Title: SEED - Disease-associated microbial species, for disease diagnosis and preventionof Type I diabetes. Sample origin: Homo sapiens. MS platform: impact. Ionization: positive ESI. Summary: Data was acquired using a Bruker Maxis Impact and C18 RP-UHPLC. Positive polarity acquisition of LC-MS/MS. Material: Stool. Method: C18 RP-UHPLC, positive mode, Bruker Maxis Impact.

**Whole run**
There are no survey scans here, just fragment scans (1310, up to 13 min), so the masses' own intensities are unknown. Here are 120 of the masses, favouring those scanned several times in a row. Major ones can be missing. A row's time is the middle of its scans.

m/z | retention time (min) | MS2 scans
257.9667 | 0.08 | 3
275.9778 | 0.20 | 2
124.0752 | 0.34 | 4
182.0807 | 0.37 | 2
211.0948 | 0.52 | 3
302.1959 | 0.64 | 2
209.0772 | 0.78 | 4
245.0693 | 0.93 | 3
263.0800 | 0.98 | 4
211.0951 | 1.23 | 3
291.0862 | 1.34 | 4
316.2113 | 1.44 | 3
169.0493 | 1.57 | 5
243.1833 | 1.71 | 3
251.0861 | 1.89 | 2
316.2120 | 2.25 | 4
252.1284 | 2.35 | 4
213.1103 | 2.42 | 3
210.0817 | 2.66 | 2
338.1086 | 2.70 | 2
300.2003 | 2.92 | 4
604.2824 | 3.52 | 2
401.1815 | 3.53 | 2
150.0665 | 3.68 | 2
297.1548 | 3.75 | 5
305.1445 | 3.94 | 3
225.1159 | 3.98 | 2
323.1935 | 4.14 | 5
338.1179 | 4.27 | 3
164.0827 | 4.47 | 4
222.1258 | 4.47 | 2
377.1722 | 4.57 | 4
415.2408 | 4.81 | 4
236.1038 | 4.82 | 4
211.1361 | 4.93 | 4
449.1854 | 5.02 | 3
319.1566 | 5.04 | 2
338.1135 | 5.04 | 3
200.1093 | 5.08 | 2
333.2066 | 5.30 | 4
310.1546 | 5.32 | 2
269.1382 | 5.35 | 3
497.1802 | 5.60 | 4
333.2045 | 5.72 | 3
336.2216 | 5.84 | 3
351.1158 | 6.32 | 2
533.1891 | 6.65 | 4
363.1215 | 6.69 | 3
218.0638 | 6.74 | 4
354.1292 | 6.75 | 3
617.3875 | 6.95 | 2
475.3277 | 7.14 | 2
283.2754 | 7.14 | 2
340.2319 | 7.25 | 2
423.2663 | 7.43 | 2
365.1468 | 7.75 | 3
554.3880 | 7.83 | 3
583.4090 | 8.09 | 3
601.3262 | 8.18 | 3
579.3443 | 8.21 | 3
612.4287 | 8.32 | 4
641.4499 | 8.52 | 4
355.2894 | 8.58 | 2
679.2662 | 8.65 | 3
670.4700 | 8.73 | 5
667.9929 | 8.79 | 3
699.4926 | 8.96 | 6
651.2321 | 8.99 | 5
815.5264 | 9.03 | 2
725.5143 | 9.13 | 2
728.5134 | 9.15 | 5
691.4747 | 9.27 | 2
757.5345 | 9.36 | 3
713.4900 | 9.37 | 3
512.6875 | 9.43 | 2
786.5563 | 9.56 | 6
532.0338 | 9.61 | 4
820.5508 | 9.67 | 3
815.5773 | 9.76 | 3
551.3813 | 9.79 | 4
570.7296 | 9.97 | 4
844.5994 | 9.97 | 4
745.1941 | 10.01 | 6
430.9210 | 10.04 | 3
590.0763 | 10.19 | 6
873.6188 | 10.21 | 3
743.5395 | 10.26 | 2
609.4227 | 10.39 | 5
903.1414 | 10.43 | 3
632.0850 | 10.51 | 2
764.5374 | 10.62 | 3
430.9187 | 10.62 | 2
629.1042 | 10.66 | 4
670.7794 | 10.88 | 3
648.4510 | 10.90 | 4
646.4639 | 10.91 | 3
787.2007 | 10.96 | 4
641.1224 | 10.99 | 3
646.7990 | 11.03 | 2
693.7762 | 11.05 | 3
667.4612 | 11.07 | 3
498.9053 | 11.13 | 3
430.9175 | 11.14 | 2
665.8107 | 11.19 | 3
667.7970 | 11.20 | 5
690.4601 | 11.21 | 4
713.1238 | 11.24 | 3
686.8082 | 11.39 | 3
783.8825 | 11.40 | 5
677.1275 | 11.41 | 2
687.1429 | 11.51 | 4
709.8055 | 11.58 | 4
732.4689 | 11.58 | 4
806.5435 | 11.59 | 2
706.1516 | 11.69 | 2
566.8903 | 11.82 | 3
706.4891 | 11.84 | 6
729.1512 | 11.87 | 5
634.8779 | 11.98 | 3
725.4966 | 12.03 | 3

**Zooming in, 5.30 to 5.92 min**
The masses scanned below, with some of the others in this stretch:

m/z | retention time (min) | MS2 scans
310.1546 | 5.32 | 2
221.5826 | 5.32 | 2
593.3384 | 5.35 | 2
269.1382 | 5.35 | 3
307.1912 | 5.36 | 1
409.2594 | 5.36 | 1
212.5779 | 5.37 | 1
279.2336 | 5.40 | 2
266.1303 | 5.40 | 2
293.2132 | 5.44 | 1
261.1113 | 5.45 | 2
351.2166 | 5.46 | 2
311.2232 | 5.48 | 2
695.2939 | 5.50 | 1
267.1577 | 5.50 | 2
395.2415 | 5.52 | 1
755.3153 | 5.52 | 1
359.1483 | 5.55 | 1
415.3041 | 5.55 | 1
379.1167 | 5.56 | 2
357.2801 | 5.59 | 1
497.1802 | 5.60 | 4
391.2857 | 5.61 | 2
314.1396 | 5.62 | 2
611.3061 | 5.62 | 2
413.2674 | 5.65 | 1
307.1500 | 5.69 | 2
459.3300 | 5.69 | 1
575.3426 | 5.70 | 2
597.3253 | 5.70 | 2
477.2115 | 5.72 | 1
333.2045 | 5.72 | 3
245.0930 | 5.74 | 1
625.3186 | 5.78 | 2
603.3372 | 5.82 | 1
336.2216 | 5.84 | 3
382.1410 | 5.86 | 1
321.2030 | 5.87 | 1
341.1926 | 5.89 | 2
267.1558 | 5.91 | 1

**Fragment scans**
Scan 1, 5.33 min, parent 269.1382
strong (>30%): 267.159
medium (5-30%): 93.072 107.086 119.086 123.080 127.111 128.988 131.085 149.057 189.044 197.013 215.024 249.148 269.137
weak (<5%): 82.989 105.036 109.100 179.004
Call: Tentative composition C14H21O5+. A better scan would help confirm this. Much of the strong signal is not assigned to this ion.

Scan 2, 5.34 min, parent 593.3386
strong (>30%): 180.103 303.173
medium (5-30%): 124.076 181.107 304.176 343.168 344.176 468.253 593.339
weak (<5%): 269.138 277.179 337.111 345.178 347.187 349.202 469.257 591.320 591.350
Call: Tentatively Urobilinogen, CCC1=C(C)C(Cc2[nH]c(Cc3[nH]c(CC4NC(=O)C(C)=C4CC)c(C)c3CCC(=O)O)c(CCC(=O)O)c2C)NC1=O (C33H44N4O6, [M+H]+). (p = 0.65).
Candidates for C33H44N4O6 [M+H]+, with the chance of each:
  Urobilinogen, CCC1=C(C)C(Cc2[nH]c(Cc3[nH]c(CC4NC(=O)C(C)=C4CC)c(C)c3CCC(=O)O)c(CCC(=O)O)c2C)NC1=O 65%
  CCC1=C(C)C(Cc2[nH]c(Cc3[nH]c(CC4NC(=O)C(CC)=C4C)c(C)c3CCC(=O)O)c(CCC(=O)O)c2C)NC1=O 6%
  other 29%
Fragment ions:
  m/z 593.339 C33H45N4O6+ (precursor)
  m/z 344.176 C22H22N3O+
  m/z 180.103 C10H14NO2+
  m/z 124.076 C7H10NO+

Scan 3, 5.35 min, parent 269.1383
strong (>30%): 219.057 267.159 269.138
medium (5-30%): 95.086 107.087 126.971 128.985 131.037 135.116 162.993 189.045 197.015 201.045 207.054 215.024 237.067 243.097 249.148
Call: Tentative composition C14H21O5+. A better scan would help confirm this. Much of the strong signal is not assigned to this ion.

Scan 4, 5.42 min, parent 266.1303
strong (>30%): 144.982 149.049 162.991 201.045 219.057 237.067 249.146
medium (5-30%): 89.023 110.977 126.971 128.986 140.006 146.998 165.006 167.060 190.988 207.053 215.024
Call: Formula: undetermined. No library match.

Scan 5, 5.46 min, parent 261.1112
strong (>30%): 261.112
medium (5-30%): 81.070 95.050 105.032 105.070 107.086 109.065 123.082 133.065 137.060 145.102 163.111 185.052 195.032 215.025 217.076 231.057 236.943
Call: Tentative composition C15H17O4+. A better scan would help confirm this.

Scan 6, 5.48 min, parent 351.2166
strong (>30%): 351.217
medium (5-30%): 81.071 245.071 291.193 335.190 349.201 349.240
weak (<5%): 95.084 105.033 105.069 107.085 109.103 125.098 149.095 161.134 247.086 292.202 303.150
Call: Composition C20H31O5+; not identified further. A better scan would help confirm this. (p = 0.98).
Fragment ions:
  m/z 351.217 C20H31O5+ (precursor)
  m/z 291.193 C18H27O3+
  m/z 161.134 C12H17+
  m/z 149.095 C10H13O+
  m/z 109.103 C8H13+
  m/z 107.085 C8H11+
  m/z 105.069 C8H9+
  m/z 105.033 C7H5O+
  m/z 95.084 C7H11+
  m/z 81.071 C6H9+

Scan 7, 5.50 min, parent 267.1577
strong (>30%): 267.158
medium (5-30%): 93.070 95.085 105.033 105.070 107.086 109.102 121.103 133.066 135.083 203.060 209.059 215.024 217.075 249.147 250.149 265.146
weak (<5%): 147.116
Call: Composition C15H23O4+; not identified further. A better scan would help confirm this.

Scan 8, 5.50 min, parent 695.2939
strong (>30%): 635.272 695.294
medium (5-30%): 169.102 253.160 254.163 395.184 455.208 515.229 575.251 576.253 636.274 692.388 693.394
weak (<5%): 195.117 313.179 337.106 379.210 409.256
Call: Losses from the precursor: C2H4O2 to 635.272, C6H12O6 to 515.229. Formula: undetermined. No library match.

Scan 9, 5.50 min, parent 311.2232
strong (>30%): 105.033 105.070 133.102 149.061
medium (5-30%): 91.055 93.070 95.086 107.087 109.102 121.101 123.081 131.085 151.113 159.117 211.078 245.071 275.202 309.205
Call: Tentative composition C18H31O4+. (p = 0.83).
Fragment ions:
  m/z 275.202 C18H27O2+
  m/z 159.117 C12H15+
  m/z 151.113 C10H15O+
  m/z 149.061 C9H9O2+
  m/z 133.102 C10H13+
  m/z 131.085 C10H11+
  m/z 123.081 C8H11O+
  m/z 121.101 C9H13+
  m/z 109.102 C8H13+
  m/z 107.087 C8H11+
  m/z 105.070 C8H9+
  m/z 105.033 C7H5O+
  m/z 95.086 C7H11+
  m/z 93.070 C7H9+
  m/z 91.055 C7H7+

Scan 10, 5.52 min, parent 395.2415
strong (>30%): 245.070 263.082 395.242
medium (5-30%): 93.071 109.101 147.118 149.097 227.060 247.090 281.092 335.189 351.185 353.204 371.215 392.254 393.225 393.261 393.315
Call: Small ions: 93.071 C7H9+. Formula: undetermined. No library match.

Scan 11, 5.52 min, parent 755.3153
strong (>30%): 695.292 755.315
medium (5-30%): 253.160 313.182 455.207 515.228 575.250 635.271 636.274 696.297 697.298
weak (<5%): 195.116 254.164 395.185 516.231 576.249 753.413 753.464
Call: Tentative composition C34H52NaO17+. (p = 0.67).
Fragment ions:
  m/z 755.315 C34H52NaO17+ (precursor)
  m/z 575.250 C28H40NaO11+
  m/z 313.182 C20H25O3+
  m/z 253.160 C18H21O+

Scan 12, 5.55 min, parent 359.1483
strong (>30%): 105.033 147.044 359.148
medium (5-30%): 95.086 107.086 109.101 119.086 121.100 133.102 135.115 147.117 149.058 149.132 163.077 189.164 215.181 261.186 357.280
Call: Candidate ion formulas, none certain: C20H23O6+, score 0.60. The first would be C20H22O6 as [M+H]+. If C20H23O6+: fragments: 163.077 C10H11O2+, 149.132 C11H17+, 149.058 C9H9O2+, 147.117 C11H15+, 147.044 C9H7O2+, 135.115 C10H15+, 133.102 C10H13+, 121.100 C9H13+, 119.086 C9H11+, 109.101 C8H13+, 107.086 C8H11+, 105.033 C7H5O+, 95.086 C7H11+. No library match.

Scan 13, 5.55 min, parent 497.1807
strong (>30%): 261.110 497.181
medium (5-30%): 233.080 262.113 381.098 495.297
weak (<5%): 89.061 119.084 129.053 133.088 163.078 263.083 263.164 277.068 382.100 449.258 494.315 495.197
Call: Ion C25H30NaO9+, likely [M+Na]+ of C25H30O9; structure open. A better scan would help confirm this. (p = 0.85).
Fragment ions:
  m/z 497.181 C25H30NaO9+ (precursor)
  m/z 381.098 C19H18NaO7+
  m/z 89.061 C4H9O2+

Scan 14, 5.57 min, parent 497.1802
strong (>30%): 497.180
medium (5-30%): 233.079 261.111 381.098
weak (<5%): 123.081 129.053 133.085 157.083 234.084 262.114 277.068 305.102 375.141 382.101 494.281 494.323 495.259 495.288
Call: Ion C25H30NaO9+, likely [M+Na]+ of C25H30O9; structure open. A better scan would help confirm this. (p = 0.86).
Fragment ions:
  m/z 497.180 C25H30NaO9+ (precursor)
  m/z 381.098 C19H18NaO7+
  m/z 157.083 C6H14NaO3+
  m/z 133.085 C6H13O3+
  m/z 129.053 C4H10NaO3+
  m/z 123.081 C8H11O+

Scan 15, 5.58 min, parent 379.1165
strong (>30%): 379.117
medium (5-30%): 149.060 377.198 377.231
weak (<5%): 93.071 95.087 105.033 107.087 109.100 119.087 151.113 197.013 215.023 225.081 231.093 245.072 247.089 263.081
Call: Small ions: 107.087 C8H11+, 95.087 C7H11+, 93.071 C7H9+. Formula: undetermined. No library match.

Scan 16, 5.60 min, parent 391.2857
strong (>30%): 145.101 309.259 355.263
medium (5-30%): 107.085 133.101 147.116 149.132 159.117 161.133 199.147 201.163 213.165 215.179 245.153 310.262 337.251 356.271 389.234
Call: C24H38O4, seen as [M+H]+. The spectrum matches 12-Ketolithocholic acid, CC(CCC(=O)O)C1CCC2C3CCC4CC(O)CCC4(C)C3CC(=O)C12C (MSI level 2).
Fragment ions:
  m/z 355.263 C24H35O2+
  m/z 337.251 C24H33O+
  m/z 309.259 C23H33+
  m/z 245.153 C16H21O2+
  m/z 215.179 C16H23+
  m/z 213.165 C16H21+
  m/z 201.163 C15H21+
  m/z 199.147 C15H19+
  m/z 161.133 C12H17+
  m/z 159.117 C12H15+
  m/z 149.132 C11H17+
  m/z 147.116 C11H15+
  m/z 145.101 C11H13+
  m/z 133.101 C10H13+
  m/z 107.085 C8H11+

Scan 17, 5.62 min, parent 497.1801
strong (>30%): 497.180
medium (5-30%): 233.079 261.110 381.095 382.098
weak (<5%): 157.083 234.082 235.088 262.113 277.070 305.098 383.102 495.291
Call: Ion C25H30NaO9+, likely [M+Na]+ of C25H30O9; structure open. (p = 0.92).
Fragment ions:
  m/z 497.180 C25H30NaO9+ (precursor)
  m/z 381.095 C19H18NaO7+
  m/z 305.098 C14H18NaO6+

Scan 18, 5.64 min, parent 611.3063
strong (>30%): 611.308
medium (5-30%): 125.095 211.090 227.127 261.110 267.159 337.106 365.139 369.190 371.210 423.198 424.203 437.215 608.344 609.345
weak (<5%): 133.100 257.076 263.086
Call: Composition C29H48NaO12+; not identified further. (p = 0.93). Class: Glycerolipids. A better scan would help confirm this.
Fragment ions:
  m/z 611.308 C29H48NaO12+ (precursor)
  m/z 371.210 C19H31O7+
  m/z 365.139 C13H26NaO10+
  m/z 257.076 C13H14NaO4+

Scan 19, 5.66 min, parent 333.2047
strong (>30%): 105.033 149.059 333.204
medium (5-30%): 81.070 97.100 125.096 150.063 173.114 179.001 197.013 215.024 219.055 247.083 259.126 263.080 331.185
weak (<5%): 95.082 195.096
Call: Tentative composition C20H29O4+. A better scan would help confirm this. (p = 0.84).
Fragment ions:
  m/z 333.204 C20H29O4+ (precursor)
  m/z 149.059 C9H9O2+
  m/z 125.096 C8H13O+
  m/z 105.033 C7H5O+
  m/z 97.100 C7H13+
  m/z 81.070 C6H9+

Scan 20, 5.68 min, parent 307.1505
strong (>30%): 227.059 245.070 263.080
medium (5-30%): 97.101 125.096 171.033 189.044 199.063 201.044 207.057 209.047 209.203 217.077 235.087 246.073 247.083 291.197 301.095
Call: Small ions: 97.101 C7H13+. Formula: undetermined. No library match.

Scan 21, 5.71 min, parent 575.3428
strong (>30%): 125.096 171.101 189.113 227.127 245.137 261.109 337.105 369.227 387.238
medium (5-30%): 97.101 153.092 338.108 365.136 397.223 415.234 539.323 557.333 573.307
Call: Tentative composition C29H51O11+. (p = 0.72).
Fragment ions:
  m/z 557.333 C29H49O10+
  m/z 539.323 C29H47O9+
  m/z 415.234 C21H35O8+
  m/z 397.223 C21H33O7+
  m/z 387.238 C20H35O7+
  m/z 369.227 C20H33O6+
  m/z 245.137 C12H21O5+
  m/z 227.127 C12H19O4+
  m/z 189.113 C9H17O4+
  m/z 171.101 C9H15O3+
  m/z 153.092 C9H13O2+
  m/z 125.096 C8H13O+
  m/z 97.101 C7H13+

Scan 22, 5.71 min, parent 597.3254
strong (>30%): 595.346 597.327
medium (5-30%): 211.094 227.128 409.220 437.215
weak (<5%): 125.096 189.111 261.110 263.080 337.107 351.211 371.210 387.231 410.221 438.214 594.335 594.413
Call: Composition C29H50NaO11+; not identified further.

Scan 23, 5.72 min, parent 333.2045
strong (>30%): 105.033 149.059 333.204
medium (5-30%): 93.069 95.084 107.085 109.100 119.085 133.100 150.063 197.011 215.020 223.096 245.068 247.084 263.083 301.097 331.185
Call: Tentative composition C20H29O4+. A better scan would help confirm this. (p = 0.79).
Fragment ions:
  m/z 333.204 C20H29O4+ (precursor)
  m/z 223.096 C12H15O4+
  m/z 149.059 C9H9O2+
  m/z 133.100 C10H13+
  m/z 119.085 C9H11+
  m/z 109.100 C8H13+
  m/z 107.085 C8H11+
  m/z 105.033 C7H5O+
  m/z 95.084 C7H11+
  m/z 93.069 C7H9+

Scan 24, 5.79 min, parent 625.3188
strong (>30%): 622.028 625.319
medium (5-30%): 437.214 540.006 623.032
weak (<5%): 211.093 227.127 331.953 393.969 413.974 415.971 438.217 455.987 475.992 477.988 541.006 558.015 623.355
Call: Tentative composition C30H50NaO12+. A better scan would help confirm this. Much of the strong signal is not assigned to this ion.

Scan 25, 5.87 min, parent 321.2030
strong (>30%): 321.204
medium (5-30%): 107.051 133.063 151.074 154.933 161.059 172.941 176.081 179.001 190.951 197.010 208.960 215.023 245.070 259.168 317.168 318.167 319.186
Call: Tentative composition C19H29O4+. A better scan would help confirm this.

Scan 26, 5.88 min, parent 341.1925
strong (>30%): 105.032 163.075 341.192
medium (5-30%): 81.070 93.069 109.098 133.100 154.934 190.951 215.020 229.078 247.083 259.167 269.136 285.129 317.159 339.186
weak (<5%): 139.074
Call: Losses from the precursor: C4H8 to 285.129. Candidate ion formulas, none certain: C13H29N2O8+, score 0.08. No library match.

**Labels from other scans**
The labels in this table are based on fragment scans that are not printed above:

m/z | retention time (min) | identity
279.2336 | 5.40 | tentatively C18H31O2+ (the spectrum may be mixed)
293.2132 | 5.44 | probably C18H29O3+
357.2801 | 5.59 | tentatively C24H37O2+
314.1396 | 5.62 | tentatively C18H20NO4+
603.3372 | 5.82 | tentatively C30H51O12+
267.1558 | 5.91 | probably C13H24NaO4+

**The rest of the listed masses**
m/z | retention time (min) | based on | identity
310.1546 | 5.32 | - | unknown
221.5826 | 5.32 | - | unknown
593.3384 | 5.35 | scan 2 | tentatively Urobilinogen, C33H44N4O6 [M+H]+
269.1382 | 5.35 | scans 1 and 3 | tentatively C14H21O5+ (the spectrum may be mixed)
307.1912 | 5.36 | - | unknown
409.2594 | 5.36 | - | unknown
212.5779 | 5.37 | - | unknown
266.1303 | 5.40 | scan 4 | unknown
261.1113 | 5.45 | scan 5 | tentatively C15H17O4+
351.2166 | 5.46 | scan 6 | probably C20H31O5+
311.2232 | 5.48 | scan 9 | tentatively C18H31O4+
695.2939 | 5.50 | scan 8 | unknown
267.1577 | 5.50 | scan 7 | probably C15H23O4+
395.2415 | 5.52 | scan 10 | unknown
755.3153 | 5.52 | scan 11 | tentatively C34H52NaO17+
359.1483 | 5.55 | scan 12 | unknown
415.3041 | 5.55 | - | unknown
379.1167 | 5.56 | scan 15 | unknown
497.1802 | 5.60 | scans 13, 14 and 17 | probably C25H30O9 [M+Na]+
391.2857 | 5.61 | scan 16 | putatively 12-Ketolithocholic acid, C24H38O4 [M+H]+
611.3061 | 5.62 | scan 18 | probably C29H48NaO12+
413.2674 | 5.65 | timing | probably [M+Na]+ of the molecule that gives 391.2857 (putatively 12-Ketolithocholic acid)
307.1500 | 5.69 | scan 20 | unknown
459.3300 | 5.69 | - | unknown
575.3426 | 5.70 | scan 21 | tentatively C29H51O11+
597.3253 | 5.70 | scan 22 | probably C29H50NaO11+
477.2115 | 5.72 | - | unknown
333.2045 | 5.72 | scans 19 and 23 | tentatively C20H29O4+
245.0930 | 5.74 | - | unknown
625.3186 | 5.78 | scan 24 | tentatively C30H50NaO12+ (the spectrum may be mixed)
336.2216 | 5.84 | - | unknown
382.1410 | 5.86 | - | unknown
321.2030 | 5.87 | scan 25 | tentatively C19H29O4+
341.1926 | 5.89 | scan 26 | unknown

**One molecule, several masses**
- At 5.61 min, 2 masses probably come from one molecule, putatively 12-Ketolithocholic acid (C24H38O4): 391.2857 [M+H]+ and 413.2674 [M+Na]+.